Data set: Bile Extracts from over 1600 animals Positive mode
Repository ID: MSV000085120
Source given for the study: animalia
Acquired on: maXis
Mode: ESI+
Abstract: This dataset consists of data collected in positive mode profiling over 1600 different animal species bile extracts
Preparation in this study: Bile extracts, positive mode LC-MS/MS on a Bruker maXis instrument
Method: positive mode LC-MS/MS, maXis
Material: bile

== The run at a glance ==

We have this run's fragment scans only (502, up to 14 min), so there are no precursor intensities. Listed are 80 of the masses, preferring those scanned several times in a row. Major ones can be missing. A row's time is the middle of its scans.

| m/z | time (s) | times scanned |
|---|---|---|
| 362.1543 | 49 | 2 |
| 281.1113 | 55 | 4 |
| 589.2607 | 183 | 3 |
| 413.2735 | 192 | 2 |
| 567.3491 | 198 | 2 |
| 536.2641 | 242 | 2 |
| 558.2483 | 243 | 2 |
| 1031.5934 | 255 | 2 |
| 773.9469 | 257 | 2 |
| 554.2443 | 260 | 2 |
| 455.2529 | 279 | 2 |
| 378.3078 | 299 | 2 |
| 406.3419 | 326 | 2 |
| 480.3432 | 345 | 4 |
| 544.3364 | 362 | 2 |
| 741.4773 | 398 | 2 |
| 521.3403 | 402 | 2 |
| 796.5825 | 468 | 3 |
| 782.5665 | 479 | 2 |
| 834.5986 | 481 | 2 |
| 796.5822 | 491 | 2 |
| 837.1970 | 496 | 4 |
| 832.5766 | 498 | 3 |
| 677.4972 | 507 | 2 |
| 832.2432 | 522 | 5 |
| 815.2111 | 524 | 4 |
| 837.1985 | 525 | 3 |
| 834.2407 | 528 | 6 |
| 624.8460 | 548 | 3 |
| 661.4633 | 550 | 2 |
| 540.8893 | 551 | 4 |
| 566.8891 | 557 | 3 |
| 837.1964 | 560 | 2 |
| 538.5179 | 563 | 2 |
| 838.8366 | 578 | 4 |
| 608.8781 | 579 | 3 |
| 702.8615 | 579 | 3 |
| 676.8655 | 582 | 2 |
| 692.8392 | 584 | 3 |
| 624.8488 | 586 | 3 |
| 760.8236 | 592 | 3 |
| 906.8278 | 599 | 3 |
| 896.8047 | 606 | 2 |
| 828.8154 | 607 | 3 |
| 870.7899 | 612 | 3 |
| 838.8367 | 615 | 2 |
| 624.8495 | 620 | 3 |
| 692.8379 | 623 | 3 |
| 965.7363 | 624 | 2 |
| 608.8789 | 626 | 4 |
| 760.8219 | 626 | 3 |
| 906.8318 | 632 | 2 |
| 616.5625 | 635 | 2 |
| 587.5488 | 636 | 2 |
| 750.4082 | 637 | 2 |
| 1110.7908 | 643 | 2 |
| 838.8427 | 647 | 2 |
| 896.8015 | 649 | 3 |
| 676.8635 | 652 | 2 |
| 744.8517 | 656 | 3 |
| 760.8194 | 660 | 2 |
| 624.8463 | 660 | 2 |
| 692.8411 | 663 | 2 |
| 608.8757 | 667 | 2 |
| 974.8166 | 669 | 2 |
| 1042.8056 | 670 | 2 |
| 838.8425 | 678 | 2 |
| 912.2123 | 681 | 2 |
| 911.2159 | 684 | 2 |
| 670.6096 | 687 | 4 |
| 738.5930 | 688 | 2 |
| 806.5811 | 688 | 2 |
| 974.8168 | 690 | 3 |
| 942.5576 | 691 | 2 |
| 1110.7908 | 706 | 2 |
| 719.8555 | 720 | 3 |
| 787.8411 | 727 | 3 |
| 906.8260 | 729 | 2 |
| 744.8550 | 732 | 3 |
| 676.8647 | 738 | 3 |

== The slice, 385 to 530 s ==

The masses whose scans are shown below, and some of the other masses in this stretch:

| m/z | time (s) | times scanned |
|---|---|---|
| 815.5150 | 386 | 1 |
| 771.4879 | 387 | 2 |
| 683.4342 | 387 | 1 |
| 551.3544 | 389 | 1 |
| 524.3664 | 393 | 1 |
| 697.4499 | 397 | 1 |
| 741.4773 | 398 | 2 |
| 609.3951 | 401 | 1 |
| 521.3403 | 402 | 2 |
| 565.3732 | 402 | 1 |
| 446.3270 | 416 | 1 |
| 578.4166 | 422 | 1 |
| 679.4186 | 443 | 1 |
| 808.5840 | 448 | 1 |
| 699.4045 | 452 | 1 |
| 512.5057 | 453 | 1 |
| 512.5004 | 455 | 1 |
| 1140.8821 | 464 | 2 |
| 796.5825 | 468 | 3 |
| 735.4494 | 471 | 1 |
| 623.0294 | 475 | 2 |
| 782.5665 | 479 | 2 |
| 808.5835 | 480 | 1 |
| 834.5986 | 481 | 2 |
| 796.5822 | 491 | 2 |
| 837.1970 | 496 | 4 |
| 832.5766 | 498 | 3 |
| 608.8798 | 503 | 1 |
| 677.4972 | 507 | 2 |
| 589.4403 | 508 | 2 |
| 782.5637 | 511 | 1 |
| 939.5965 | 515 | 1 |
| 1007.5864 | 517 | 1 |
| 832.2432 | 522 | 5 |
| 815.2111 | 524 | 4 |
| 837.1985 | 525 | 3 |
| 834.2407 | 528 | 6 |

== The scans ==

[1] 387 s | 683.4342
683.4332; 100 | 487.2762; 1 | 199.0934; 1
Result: Ion formula probably C35H64NaO11+. Another ion of the same compound would help confirm this.

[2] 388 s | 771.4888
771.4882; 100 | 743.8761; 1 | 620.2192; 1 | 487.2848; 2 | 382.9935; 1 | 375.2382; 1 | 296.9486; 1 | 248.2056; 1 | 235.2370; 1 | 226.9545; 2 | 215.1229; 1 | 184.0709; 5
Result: Likely the lipid PS 34:5 (C40H68NO10P, [M+NH4]+).

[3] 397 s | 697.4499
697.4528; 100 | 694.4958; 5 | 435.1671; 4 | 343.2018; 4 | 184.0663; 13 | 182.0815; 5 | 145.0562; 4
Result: The ion is C36H66NaO11+. Another ion of the same compound would help confirm this.

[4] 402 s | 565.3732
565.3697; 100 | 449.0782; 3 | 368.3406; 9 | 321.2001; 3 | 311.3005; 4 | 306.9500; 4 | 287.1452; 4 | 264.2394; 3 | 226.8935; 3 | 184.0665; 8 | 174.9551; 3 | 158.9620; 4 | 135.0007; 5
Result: The ion is C30H54NaO8+. Another ion of the same compound would help confirm this.

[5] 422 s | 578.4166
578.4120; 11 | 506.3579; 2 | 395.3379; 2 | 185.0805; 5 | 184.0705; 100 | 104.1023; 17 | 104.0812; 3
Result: The ion is C30H61NO7P+. A better scan would help confirm this.

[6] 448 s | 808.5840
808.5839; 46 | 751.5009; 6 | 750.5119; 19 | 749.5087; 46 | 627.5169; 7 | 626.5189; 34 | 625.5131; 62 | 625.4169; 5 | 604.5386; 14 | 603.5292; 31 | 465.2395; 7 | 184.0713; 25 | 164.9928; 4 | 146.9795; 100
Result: The ion is C44H84NNaO8P+. Confidence 0.95.
Assigned peaks:
749.5087: C41H75NaO8P+ loss of C3H9N
465.2395: C23H39NaO6P+

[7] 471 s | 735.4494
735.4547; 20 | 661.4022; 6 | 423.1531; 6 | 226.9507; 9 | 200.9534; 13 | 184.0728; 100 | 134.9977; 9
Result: Tentatively the lipid SM 33:5;O3 (C38H69N2O7P, [M+K]+). Confidence 0.54.
Assigned peaks:
735.4547: precursor
661.4022: C36H63KO6P+ loss of C2H6N2O

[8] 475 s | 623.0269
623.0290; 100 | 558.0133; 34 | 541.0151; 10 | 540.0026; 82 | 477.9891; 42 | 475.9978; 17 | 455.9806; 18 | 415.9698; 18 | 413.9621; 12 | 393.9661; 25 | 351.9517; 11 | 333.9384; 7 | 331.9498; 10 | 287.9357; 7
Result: Reads as inorganic or metal-containing ion. A better scan would help confirm this. Confidence 0.78.

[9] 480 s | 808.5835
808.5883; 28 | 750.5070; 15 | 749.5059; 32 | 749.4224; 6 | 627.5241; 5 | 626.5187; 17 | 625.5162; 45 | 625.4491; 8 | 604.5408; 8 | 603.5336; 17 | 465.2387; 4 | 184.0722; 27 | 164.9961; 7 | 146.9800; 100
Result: The ion is C44H84NNaO8P+. Confidence 0.95.
Assigned peaks:
808.5883: precursor
749.5059: C41H75NaO8P+ loss of C3H9N
164.9961: C4H6O5P+

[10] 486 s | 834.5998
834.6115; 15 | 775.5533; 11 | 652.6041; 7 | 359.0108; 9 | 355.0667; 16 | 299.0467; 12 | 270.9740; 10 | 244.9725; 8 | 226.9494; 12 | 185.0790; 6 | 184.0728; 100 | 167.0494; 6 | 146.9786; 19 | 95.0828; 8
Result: Likely formula C48H84NO8P ([M+H]+, ion C48H85NO8P+). Confidence 0.76. Likely class: Glycerophospholipids.
Assigned peaks:
652.6041: C44H78NO2+
184.0728: C5H15NO4P+
167.0494: C12H7O+

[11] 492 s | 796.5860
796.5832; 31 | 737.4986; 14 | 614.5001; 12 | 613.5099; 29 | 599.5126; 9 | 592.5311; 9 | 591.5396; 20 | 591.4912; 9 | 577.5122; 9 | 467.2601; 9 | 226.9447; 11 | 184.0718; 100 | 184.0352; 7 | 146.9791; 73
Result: Likely formula C45H82NO8P ([M+H]+, ion C45H83NO8P+). Confidence 0.84. Likely class: Glycerophospholipids.
Assigned peaks:
796.5832: precursor
592.5311: C37H70NO4+
591.4912: C37H68O3P+
184.0718: C5H15NO4P+
184.0352: C4H11NO5P+

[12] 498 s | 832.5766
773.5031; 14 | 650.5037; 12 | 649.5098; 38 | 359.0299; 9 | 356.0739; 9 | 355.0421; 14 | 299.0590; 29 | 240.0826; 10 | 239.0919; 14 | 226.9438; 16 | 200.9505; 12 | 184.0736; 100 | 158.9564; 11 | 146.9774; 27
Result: Likely the lipid PC 40:7 (C48H82NO8P, [M+H]+). A better scan would help confirm this. Confidence 0.78.
Assigned peaks:
773.5031: C45H74O8P+ loss of C3H9N
239.0919: C12H15O5+

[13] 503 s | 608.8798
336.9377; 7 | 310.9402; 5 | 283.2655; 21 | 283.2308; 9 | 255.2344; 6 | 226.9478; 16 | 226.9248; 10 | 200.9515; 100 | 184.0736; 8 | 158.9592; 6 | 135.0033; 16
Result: Reads as inorganic or metal-containing ion. Confidence 0.80.

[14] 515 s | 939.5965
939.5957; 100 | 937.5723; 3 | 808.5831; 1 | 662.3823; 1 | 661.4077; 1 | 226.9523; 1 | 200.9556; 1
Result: Ion formula probably C51H88O13P+. A better scan would help confirm this.

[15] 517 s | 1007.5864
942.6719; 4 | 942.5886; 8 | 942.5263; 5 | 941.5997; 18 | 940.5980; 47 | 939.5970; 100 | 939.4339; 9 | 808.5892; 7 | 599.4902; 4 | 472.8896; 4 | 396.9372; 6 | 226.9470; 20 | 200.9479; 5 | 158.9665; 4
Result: Ion formula probably C52H89NaO15P+. Another ion of the same compound would help confirm this. Confidence 0.62.

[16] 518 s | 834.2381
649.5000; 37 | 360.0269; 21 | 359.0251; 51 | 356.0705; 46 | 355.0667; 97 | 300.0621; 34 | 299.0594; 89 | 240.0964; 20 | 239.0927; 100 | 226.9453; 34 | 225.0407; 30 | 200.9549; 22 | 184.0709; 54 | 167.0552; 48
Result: Reads as siloxane background ion. Confidence 0.95.

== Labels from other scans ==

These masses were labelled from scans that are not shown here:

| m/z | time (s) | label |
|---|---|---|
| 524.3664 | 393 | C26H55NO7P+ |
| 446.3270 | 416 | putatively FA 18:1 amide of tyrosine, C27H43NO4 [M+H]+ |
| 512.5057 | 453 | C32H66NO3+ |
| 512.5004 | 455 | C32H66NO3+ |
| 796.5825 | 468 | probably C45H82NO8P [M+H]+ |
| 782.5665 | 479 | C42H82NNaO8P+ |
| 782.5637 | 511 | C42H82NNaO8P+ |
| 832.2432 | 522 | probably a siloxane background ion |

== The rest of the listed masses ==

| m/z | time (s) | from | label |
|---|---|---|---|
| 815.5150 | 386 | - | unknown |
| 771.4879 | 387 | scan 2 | likely PS 34:5, C40H68NO10P [M+NH4]+ |
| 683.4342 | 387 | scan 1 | tentatively C35H64NaO11+ |
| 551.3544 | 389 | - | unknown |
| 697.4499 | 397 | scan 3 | probably C36H66NaO11+, in a PEG-type series, so probably a contaminant |
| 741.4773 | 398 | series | likely a PEG-type polymer or detergent, one of a series 44.026 Da apart in neutral mass |
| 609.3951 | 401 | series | likely a PEG-type polymer or detergent, one of a series 44.026 Da apart in neutral mass |
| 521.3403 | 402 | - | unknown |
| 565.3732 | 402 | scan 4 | probably C30H54NaO8+, in a PEG-type series, so probably a contaminant |
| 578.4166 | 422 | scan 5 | probably C30H61NO7P+ |
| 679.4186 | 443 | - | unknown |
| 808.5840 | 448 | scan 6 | C44H84NNaO8P+ |
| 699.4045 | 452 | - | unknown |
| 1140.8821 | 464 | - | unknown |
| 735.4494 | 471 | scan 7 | tentatively SM 33:5;O3, C38H69N2O7P [M+K]+ |
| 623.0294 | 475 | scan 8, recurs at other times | probably an inorganic or metal-containing ion (perhaps background, or a peak's tail) |
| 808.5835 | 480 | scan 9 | C44H84NNaO8P+ |
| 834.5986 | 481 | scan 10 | probably C48H84NO8P [M+H]+ |
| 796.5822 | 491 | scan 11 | probably C45H82NO8P [M+H]+ |
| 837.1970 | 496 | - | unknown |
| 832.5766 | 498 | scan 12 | likely PC 40:7, C48H82NO8P [M+H]+ |
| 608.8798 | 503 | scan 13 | probably an inorganic or metal-containing ion |
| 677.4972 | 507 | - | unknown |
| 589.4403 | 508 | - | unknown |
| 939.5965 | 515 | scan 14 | tentatively C51H88O13P+ |
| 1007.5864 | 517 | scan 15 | tentatively C52H89NaO15P+ |
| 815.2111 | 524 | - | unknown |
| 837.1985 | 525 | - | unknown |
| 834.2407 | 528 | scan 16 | probably a siloxane background ion |